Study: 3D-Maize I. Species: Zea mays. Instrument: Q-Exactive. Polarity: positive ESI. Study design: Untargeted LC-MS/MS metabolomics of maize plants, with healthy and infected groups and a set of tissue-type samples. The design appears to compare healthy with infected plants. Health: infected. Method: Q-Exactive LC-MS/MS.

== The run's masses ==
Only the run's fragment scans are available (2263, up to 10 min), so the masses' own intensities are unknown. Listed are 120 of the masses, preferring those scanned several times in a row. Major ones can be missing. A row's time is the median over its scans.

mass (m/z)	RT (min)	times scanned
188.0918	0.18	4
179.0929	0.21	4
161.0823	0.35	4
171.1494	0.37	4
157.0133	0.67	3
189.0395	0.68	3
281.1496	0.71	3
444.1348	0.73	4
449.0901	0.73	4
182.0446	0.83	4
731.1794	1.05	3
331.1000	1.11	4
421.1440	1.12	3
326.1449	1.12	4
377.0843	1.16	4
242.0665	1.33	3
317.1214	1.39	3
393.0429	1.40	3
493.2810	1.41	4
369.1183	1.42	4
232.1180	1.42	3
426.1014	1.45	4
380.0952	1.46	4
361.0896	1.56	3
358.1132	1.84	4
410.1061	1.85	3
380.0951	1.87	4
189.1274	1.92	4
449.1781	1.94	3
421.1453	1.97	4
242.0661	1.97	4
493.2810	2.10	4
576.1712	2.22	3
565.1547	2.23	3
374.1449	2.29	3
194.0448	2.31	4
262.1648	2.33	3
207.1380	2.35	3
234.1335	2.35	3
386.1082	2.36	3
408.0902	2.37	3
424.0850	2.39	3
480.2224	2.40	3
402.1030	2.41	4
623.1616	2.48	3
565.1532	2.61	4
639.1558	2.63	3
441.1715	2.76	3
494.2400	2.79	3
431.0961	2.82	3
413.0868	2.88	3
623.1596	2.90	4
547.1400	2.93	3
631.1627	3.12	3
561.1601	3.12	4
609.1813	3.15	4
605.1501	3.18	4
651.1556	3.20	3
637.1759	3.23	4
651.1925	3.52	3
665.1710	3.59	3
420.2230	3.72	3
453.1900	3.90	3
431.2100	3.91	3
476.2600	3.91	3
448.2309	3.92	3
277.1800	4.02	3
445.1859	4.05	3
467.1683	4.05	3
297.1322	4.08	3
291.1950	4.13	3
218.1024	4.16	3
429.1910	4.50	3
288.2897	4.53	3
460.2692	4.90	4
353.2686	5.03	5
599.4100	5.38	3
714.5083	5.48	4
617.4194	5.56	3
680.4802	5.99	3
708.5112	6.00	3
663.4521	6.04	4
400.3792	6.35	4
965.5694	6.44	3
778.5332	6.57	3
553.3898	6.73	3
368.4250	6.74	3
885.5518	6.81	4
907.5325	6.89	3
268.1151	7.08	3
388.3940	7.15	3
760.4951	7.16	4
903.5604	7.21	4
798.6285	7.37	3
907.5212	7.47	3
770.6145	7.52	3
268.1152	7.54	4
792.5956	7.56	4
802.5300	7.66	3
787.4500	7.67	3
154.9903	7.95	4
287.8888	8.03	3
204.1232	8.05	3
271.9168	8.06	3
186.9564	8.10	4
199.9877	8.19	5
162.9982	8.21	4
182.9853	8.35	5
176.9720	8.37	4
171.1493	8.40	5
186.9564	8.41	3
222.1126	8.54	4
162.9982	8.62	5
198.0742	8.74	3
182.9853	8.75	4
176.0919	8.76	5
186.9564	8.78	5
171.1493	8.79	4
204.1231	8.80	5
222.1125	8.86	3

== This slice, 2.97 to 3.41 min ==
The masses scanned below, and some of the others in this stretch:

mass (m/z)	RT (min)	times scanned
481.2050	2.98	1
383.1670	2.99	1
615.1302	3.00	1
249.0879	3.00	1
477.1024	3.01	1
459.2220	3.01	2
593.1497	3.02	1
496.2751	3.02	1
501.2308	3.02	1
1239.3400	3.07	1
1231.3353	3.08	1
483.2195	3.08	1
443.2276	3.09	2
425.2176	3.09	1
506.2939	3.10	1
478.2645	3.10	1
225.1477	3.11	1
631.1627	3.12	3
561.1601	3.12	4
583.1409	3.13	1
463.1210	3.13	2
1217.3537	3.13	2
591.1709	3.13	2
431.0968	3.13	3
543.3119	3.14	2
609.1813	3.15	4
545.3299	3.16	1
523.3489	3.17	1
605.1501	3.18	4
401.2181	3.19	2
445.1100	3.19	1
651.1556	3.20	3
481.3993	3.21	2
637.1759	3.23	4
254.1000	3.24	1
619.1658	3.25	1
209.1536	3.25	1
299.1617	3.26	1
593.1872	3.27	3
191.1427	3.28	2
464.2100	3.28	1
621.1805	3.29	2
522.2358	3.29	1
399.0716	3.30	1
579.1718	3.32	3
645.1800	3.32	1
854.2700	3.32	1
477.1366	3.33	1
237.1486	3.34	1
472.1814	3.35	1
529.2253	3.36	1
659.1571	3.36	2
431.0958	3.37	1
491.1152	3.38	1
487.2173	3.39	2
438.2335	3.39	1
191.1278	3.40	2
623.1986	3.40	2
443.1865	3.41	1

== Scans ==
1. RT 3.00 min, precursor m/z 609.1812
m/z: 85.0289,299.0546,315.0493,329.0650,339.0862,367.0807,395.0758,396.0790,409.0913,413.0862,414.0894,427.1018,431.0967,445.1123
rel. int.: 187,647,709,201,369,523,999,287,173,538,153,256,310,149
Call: Composition C28H33O15+; not identified further. (p = 0.99). Class: Flavonoids.
Fragment ions:
  85.0289 C4H5O2+
  299.0546 C16H11O6+
  315.0493 C16H11O7+
  329.0650 C17H13O7+
  339.0862 C19H15O6+
  367.0807 C20H15O7+
  413.0862 C21H17O9+
  427.1018 C22H19O9+
  431.0967 C21H19O10+
  445.1123 C22H21O10+

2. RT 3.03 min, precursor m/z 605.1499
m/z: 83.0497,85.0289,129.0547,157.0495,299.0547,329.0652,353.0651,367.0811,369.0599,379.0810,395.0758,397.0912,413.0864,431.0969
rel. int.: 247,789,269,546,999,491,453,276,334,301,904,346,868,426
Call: C28H29O15+; most likely C28H28O15 as [M+H]+. No structure assigned. (p = 0.79). Class: Flavonoids.
Fragment ions:
  83.0497 C5H7O+
  85.0289 C4H5O2+
  129.0547 C6H9O3+
  157.0495 C7H9O4+
  299.0547 C16H11O6+
  329.0652 C17H13O7+
  353.0651 C19H13O7+
  367.0811 C20H15O7+
  369.0599 C19H13O8+
  379.0810 C21H15O7+
  395.0758 C21H15O8+
  397.0912 C21H17O8+
  413.0864 C21H17O9+
  431.0969 C21H19O10+

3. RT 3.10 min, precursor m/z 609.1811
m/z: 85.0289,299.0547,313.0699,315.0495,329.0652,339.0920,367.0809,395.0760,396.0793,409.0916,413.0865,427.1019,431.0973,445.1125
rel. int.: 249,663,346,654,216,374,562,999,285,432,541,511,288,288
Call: Level 3: C28H32O15 | [M+H]+ | Diosmin or isomer | COc1ccc(-c2cc(=O)c3c(O)cc(OC4OC(COC5OC(C)C(O)C(O)C5O)C(O)C(O)C4O)cc3o2)cc1O. (Flavonoids).
Fragment ions:
  339.0920 C12H19O11+
  367.0809 C20H15O7+
  413.0865 C21H17O9+
  431.0973 C21H19O10+
  445.1125 C22H21O10+

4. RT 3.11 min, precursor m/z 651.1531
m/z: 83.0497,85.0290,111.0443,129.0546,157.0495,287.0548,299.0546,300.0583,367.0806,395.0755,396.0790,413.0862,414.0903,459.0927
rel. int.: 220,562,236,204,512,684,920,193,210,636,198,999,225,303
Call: C29H31O17+; most likely C29H30O17 as [M+H]+. No structure assigned. (p = 0.99).
Fragment ions:
  83.0497 C5H7O+
  85.0290 C4H5O2+
  111.0443 C6H7O2+
  129.0546 C6H9O3+
  157.0495 C7H9O4+
  287.0548 C15H11O6+
  299.0546 C16H11O6+
  367.0806 C20H15O7+
  395.0755 C21H15O8+
  413.0862 C21H17O9+
  459.0927 C22H19O11+

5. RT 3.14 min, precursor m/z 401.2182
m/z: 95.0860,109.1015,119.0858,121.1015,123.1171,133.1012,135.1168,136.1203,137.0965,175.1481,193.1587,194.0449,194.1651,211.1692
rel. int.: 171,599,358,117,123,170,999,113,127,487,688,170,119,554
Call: C20H33O8+; most likely C20H32O8 as [M+H]+. No structure assigned. (p = 0.95).
Fragment ions:
  95.0860 C7H11+
  109.1015 C8H13+
  119.0858 C9H11+
  121.1015 C9H13+
  123.1171 C9H15+
  133.1012 C10H13+
  135.1168 C10H15+
  137.0965 C9H13O+
  175.1481 C13H19+
  193.1587 C13H21O+
  211.1692 C13H23O2+

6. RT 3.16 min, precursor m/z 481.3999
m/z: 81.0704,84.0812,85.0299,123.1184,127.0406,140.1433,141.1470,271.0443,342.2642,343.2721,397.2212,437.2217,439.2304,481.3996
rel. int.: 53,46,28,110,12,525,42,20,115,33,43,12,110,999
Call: C28H53N2O4+; most likely C28H52N2O4 as [M+H]+. No structure assigned. (p = 0.79). Class: Fatty Acyls. A better scan would help confirm this.
Fragment ions:
  81.0704 C6H9+
  84.0812 C5H10N+
  140.1433 C9H18N+
  342.2642 C19H36NO4+
  481.3996 C28H53N2O4+ (precursor)
Candidates for C28H52N2O4 [M+H]+, with the chance of each:
  Bis(2,2,6,6-tetramethyl-4-piperidyl)sebacate, CC1(C)CC(OC(=O)CCCCCCCCC(=O)OC2CC(C)(C)NC(C)(C)C2)CC(C)(C)N1 (20%)
  bis(2,2,6,6-tetramethylpiperidin-3-yl) decanedioate, CC1(C)CCC(OC(=O)CCCCCCCCC(=O)OC2CCC(C)(C)NC2(C)C)C(C)(C)N1 (4%)
  something else (76%)

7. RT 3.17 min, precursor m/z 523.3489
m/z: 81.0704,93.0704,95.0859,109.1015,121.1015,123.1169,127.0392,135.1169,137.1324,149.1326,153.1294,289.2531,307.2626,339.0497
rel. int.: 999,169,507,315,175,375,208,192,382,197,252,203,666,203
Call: By mass alone: 149.1326 C11H17+, 137.1324 C10H17+, 135.1169 C10H15+, 127.0392 C6H7O3+, 123.1169 C9H15+, 121.1015 C9H13+, 109.1015 C8H13+, 95.0859 C7H11+, 93.0704 C7H9+, 81.0704 C6H9+. Formula candidates: C27H47N4O6+, score 0.12.

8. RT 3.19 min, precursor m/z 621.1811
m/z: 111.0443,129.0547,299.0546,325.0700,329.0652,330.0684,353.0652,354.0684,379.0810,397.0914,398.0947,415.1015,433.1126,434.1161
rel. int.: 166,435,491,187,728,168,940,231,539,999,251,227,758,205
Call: [M+H]+ of C29H32O15; a weak lead is CC(=O)OC1C(OC2C(c3c(O)cc4oc(-c5ccc(O)cc5)cc(=O)c4c3O)OC(CO)C(O)C2O)OC(C)C(O)C1O or something close to it. (p = 0.51).
Fragment ions:
  111.0443 C6H7O2+
  129.0547 C6H9O3+
  299.0546 C16H11O6+
  325.0700 C18H13O6+
  329.0652 C17H13O7+
  353.0652 C19H13O7+
  379.0810 C21H15O7+
  397.0914 C21H17O8+
  415.1015 C21H19O9+
  433.1126 C21H21O10+

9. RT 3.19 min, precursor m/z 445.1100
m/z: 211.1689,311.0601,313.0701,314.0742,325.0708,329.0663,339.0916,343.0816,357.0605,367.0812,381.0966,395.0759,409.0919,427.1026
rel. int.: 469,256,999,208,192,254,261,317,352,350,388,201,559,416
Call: C22H21O10+; most likely C22H20O10 as [M+H]+. No structure assigned. (p = 0.71). Class: Flavonoids.
Fragment ions:
  313.0701 C17H13O6+
  325.0708 C18H13O6+
  329.0663 C17H13O7+
  343.0816 C18H15O7+
  357.0605 C18H13O8+ (C4H8O2 lost)
  367.0812 C20H15O7+ (C2H6O3 lost)
  381.0966 C21H17O7+ (CH2O2 + H2O lost)
  395.0759 C21H15O8+
  409.0919 C22H17O8+ (2 H2O lost)
  427.1026 C22H19O9+ (H2O lost)

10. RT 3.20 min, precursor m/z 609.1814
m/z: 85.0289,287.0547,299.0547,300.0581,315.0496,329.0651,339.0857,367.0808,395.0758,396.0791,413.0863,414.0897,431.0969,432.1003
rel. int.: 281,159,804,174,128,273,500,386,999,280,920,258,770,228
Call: C28H33O15+; most likely C28H32O15 as [M+H]+. No structure assigned. (p = 0.99).
Fragment ions:
  85.0289 C4H5O2+
  287.0547 C15H11O6+
  299.0547 C16H11O6+
  315.0496 C16H11O7+
  329.0651 C17H13O7+
  339.0857 C19H15O6+
  367.0808 C20H15O7+
  413.0863 C21H17O9+
  431.0969 C21H19O10+

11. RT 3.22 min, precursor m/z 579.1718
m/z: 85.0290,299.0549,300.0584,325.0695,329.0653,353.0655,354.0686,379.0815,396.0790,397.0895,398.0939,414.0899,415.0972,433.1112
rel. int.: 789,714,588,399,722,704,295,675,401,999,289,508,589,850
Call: C27H31O14+; most likely C27H30O14 as [M+H]+. No structure assigned.

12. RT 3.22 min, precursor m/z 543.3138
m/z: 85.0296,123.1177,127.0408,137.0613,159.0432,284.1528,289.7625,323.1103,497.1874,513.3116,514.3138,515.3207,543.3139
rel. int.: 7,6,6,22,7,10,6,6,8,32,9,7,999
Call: Composition C26H48NaO10+; not identified further. A better scan would help confirm this.

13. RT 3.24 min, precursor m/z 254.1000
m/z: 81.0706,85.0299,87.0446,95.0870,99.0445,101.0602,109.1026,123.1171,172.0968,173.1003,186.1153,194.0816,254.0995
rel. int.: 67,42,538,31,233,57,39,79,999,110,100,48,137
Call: Tentatively 2-[acetyl(2-acetyloxyethyl)amino]ethyl acetate, CC(=O)OCCN(CCOC(C)=O)C(C)=O (C10H17NO5, [M+Na]+). (p = 0.63).
Fragment ions:
  81.0706 C6H9+
  87.0446 C4H7O2+
  99.0445 C5H7O2+
  101.0602 C5H9O2+
  123.1171 C9H15+
  172.0968 C8H14NO3+ (C2H3NaO2 lost)
  194.0816 C10H12NO3+
  254.0995 C10H17NNaO5+ (precursor)
Candidates for C10H17NO5 [M+Na]+, with the chance of each:
  2-[acetyl(2-acetyloxyethyl)amino]ethyl acetate, CC(=O)OCCN(CCOC(C)=O)C(C)=O (63%)
  something else (37%)

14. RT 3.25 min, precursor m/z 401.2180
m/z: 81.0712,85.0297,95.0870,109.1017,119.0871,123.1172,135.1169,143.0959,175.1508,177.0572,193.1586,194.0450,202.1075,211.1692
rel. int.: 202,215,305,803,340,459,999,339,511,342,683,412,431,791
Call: By mass alone: 135.1169 C10H15+, 123.1172 C9H15+, 109.1017 C8H13+. Formula candidates: C21H29N4O4+, score 0.19.

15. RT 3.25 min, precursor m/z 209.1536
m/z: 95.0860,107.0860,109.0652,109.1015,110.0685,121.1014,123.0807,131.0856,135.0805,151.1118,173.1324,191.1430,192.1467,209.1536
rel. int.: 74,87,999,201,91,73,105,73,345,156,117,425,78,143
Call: C13H21O2+; most likely C13H20O2 as [M+H]+. No structure assigned. (p = 0.84).
Fragment ions:
  95.0860 C7H11+
  107.0860 C8H11+
  109.0652 C7H9O+
  109.1015 C8H13+
  121.1014 C9H13+ (C4H8O2 lost)
  123.0807 C8H11O+ (C5H10O lost)
  131.0856 C10H11+
  135.0805 C9H11O+ (C4H10O lost)
  151.1118 C10H15O+ (C3H6O lost)
  173.1324 C13H17+ (2 H2O lost)
  191.1430 C13H19O+ (H2O lost)
  209.1536 C13H21O2+ (precursor)

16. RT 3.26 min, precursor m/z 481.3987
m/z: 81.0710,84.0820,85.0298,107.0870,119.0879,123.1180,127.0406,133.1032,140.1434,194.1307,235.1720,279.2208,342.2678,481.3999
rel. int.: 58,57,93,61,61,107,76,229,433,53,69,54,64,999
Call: Ion formula probably C28H53N2O4+. A better scan would help confirm this.

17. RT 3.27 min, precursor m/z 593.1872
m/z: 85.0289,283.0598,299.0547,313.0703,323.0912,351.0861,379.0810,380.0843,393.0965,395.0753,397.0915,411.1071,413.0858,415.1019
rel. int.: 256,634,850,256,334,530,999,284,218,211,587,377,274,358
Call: C28H33O14+; most likely C28H32O14 as [M+H]+. No structure assigned. (p = 0.97).
Fragment ions:
  85.0289 C4H5O2+
  283.0598 C16H11O5+
  299.0547 C16H11O6+
  313.0703 C17H13O6+
  323.0912 C19H15O5+
  351.0861 C20H15O6+
  397.0915 C21H17O8+
  411.1071 C22H19O8+
  413.0858 C21H17O9+
  415.1019 C21H19O9+

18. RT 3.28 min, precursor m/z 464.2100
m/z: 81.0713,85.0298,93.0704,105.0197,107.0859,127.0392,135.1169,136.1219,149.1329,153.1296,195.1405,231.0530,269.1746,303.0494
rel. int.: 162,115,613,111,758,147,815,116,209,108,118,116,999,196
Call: By mass alone: 149.1329 C11H17+, 135.1169 C10H15+, 127.0392 C6H7O3+, 107.0859 C8H11+, 93.0704 C7H9+.

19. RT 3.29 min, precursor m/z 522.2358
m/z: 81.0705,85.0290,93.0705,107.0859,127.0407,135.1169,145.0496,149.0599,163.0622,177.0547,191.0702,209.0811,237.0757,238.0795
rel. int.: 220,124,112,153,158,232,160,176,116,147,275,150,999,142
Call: By mass alone: 135.1169 C10H15+, 107.0859 C8H11+, 93.0705 C7H9+, 85.0290 C4H5O2+, 81.0705 C6H9+.

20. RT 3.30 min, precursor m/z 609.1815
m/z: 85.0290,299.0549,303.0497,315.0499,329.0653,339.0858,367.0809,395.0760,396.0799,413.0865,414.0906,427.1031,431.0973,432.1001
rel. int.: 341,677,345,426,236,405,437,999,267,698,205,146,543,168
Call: Composition C28H33O15+; not identified further. (p = 0.99).
Fragment ions:
  85.0290 C4H5O2+
  299.0549 C16H11O6+
  303.0497 C15H11O7+
  315.0499 C16H11O7+
  329.0653 C17H13O7+
  339.0858 C19H15O6+
  367.0809 C20H15O7+
  413.0865 C21H17O9+
  427.1031 C22H19O9+
  431.0973 C21H19O10+

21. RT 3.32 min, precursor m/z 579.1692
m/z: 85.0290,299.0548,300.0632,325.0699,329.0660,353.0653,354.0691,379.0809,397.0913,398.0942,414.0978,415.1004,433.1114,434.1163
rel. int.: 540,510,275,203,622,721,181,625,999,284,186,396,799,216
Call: [M+H]+ of C27H30O14; a weak lead is CC1OC(OC2C(c3c(O)cc4oc(-c5ccc(O)c(O)c5)cc(=O)c4c3O)OC(C)C(O)C2O)C(O)C(O)C1O or something close to it. (p = 0.51). Class: Flavonoids.
Fragment ions:
  85.0290 C4H5O2+
  299.0548 C16H11O6+
  300.0632 C16H12O6+•
  325.0699 C18H13O6+
  329.0660 C17H13O7+
  353.0653 C19H13O7+
  397.0913 C21H17O8+
  433.1114 C21H21O10+

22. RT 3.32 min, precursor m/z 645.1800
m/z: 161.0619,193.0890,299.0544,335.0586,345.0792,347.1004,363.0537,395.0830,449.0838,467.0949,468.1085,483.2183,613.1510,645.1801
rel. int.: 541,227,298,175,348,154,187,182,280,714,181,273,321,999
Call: C29H34NaO15+; most likely C29H34O15 as [M+Na]+. No structure assigned. A better scan would help confirm this. (p = 0.89).
Fragment ions:
  335.0586 C10H16NaO11+
  345.0792 C12H18NaO10+
  363.0537 C11H16NaO12+
  395.0830 C14H19O13+
  449.0838 C22H18NaO9+
  467.0949 C22H20NaO10+
  613.1510 C28H30NaO14+ (CH4O lost)
  645.1801 C29H34NaO15+ (precursor)

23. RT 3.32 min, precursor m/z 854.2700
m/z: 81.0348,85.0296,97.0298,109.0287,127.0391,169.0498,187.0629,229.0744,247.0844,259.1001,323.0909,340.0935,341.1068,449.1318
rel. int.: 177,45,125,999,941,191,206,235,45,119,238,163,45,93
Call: Ion formula probably C38H48NO21+. (p = 0.51).
Fragment ions:
  109.0287 C6H5O2+
  127.0391 C6H7O3+
  169.0498 C8H9O4+
  187.0629 C11H9NO2+•
  229.0744 C13H11NO3+•
  259.1001 C18H13NO+•
  323.0909 C19H15O5+
  340.0935 C19H16O6+•
  341.1068 C12H21O11+

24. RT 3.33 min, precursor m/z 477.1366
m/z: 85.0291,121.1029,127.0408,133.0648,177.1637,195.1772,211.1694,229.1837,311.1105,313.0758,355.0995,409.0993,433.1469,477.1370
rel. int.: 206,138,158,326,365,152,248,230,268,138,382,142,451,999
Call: C21H26NaO11+; most likely C21H26O11 as [M+Na]+. No structure assigned. (p = 0.77).
Fragment ions:
  85.0291 C4H5O2+
  133.0648 C9H9O+
  177.1637 C13H21+
  211.1694 C13H23O2+
  311.1105 C13H20NaO7+
  355.0995 C14H20NaO9+
  433.1469 C20H26NaO9+ (CO2 lost)
  477.1370 C21H26NaO11+ (precursor)

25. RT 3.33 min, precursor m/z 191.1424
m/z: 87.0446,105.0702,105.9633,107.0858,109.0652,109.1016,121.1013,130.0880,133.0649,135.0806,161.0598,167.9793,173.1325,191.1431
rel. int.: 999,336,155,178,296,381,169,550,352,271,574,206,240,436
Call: Comes out with scan 15, and the two masses fit one molecule, C13H20O2, as [M+H]+ there and [M+H-H2O]+ here. So this ion is probably C13H19O+.

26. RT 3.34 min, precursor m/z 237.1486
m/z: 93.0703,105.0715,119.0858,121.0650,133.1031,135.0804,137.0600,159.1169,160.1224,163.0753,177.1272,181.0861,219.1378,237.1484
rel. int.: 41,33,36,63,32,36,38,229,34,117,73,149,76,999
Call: Composition C14H21O3+; not identified further. (p = 1.00).
Fragment ions:
  93.0703 C7H9+
  119.0858 C9H11+
  121.0650 C8H9O+
  135.0804 C9H11O+
  137.0600 C8H9O2+
  159.1169 C12H15+ (C2H6O3 lost)
  163.0753 C10H11O2+ (C4H10O lost)
  177.1272 C12H17O+ (C2H4O2 lost)
  181.0861 C10H13O3+ (C4H8 lost)
  219.1378 C14H19O2+ (H2O lost)
  237.1484 C14H21O3+ (precursor)

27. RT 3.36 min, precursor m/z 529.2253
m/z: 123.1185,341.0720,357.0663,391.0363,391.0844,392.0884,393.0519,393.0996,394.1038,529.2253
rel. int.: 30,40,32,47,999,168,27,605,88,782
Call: C23H38NaO12+; most likely C23H38O12 as [M+Na]+. No structure assigned. (p = 0.96).
Fragment ions:
  341.0720 C11H17O12+
  391.0844 C13H20NaO12+
  393.0996 C13H22NaO12+
  529.2253 C23H38NaO12+ (precursor)

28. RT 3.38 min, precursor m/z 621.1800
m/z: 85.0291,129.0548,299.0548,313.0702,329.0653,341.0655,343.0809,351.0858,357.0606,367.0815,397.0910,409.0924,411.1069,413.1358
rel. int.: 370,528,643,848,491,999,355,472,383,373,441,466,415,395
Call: C29H33O15+; most likely C29H32O15 as [M+H]+. No structure assigned. A better scan would help confirm this. (p = 0.88).
Fragment ions:
  85.0291 C4H5O2+
  129.0548 C6H9O3+
  299.0548 C16H11O6+
  313.0702 C17H13O6+
  329.0653 C17H13O7+
  341.0655 C18H13O7+
  343.0809 C18H15O7+
  351.0858 C20H15O6+
  357.0606 C18H13O8+
  367.0815 C20H15O7+
  397.0910 C21H17O8+
  409.0924 C22H17O8+
  411.1069 C22H19O8+

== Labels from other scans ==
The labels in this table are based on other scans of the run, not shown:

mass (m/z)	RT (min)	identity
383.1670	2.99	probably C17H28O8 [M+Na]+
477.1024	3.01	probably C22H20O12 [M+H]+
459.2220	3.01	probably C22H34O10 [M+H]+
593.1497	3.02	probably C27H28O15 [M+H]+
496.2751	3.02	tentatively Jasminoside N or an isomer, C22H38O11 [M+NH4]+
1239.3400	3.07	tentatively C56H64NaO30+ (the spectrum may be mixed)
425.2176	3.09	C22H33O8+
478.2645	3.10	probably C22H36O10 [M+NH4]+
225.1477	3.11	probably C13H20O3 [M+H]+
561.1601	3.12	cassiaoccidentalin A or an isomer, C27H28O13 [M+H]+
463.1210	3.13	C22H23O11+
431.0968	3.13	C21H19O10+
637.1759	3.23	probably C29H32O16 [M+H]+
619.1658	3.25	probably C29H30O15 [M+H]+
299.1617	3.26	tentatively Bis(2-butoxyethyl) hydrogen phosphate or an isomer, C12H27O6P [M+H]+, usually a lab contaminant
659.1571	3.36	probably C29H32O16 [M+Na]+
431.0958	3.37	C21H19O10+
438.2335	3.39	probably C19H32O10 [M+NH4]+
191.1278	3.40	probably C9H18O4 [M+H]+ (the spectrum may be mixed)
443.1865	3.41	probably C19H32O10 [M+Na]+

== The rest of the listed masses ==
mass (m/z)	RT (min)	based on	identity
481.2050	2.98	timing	probably [M+Na]+ of the molecule that gives 459.2220 (C22H34O10)
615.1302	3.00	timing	probably [M+Na]+ of the molecule that gives 593.1497 (C27H28O15)
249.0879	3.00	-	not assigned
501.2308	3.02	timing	probably [M+Na]+ of the molecule that gives 496.2751 (tentatively Jasminoside N or an isomer)
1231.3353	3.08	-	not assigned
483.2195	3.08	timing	probably [M+Na]+ of the molecule that gives 478.2645 (C22H36O10)
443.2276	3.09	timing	probably [M+H-H2O]+ of the molecule that gives 478.2645 (C22H36O10)
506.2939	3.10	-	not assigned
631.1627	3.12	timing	probably [M+Na]+ of the molecule that gives 609.1813 (tentatively Diosmin or an isomer)
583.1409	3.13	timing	probably [M+Na]+ of the molecule that gives 561.1601 (cassiaoccidentalin A or an isomer)
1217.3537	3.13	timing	probably [2M+H]+ of the molecule that gives 609.1813 (tentatively Diosmin or an isomer)
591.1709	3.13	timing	probably [M+H-H2O]+ of the molecule that gives 609.1813 (tentatively Diosmin or an isomer)
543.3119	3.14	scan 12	probably C26H48NaO10+
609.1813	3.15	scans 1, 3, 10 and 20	tentatively Diosmin or an isomer, C28H32O15 [M+H]+
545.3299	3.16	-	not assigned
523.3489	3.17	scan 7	not assigned
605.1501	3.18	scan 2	probably C28H28O15 [M+H]+
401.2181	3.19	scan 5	probably C20H32O8 [M+H]+
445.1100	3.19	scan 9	probably C22H20O10 [M+H]+
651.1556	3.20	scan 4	probably C29H30O17 [M+H]+
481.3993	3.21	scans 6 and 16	probably C28H52N2O4 [M+H]+
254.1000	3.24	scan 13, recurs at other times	tentatively 2-[acetyl(2-acetyloxyethyl)amino]ethyl acetate, C10H17NO5 [M+Na]+, usually a lab contaminant (perhaps background, or a peak's tail)
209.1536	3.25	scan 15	probably C13H20O2 [M+H]+
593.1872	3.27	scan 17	probably C28H32O14 [M+H]+
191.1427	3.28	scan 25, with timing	probably [M+H-H2O]+ of the molecule that gives 209.1536 (C13H20O2)
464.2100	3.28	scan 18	not assigned
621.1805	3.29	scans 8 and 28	tentatively CC(=O)OC1C(OC2C(c3c(O)cc4oc(-c5ccc(O)cc5)cc(=O)c4c3O)OC(CO)C(O)C2O)OC(C)C(O)C1O or an isomer, C29H32O15 [M+H]+
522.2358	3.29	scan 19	not assigned
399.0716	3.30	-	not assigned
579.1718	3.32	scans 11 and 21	tentatively CC1OC(OC2C(c3c(O)cc4oc(-c5ccc(O)c(O)c5)cc(=O)c4c3O)OC(C)C(O)C2O)C(O)C(O)C1O or an isomer, C27H30O14 [M+H]+
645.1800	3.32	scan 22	probably C29H34O15 [M+Na]+
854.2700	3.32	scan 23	tentatively C38H48NO21+
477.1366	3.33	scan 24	probably C21H26O11 [M+Na]+
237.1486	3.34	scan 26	C14H21O3+
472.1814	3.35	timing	probably [M+NH4]+ of the molecule that gives 477.1366 (C21H26O11)
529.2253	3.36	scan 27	probably C23H38O12 [M+Na]+
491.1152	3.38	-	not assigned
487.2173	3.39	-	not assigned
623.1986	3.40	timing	probably [M+H]+ of the molecule that gives 645.1800 (C29H34O15)

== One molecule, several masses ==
- At 3.01 min, 2 masses probably come from one molecule, C22H34O10: 459.2220 [M+H]+ and 481.2050 [M+Na]+.
- At 3.02 min, 2 masses probably come from one molecule, C27H28O15: 593.1497 [M+H]+ and 615.1302 [M+Na]+.
- At 3.02 min, 2 masses probably come from one molecule, tentatively Jasminoside N or an isomer (C22H38O11): 496.2751 [M+NH4]+ and 501.2308 [M+Na]+.
- At 3.10 min, 3 masses probably come from one molecule, C22H36O10: 478.2645 [M+NH4]+, 483.2195 [M+Na]+ and 443.2276 [M+H-H2O]+.
- At 3.12 min, 2 masses probably come from one molecule, cassiaoccidentalin A or an isomer (C27H28O13): 561.1601 [M+H]+ and 583.1409 [M+Na]+.
- At 3.15 min, 4 masses probably come from one molecule, tentatively Diosmin or an isomer (C28H32O15): 609.1813 [M+H]+, 631.1627 [M+Na]+, 591.1709 [M+H-H2O]+ and 1217.3537 [2M+H]+.
- At 3.25 min, 2 masses probably come from one molecule, C13H20O2: 209.1536 [M+H]+ and 191.1427 [M+H-H2O]+.
- At 3.32 min, 2 masses probably come from one molecule, C29H34O15: 645.1800 [M+Na]+ and 623.1986 [M+H]+.
- At 3.33 min, 2 masses probably come from one molecule, C21H26O11: 477.1366 [M+Na]+ and 472.1814 [M+NH4]+.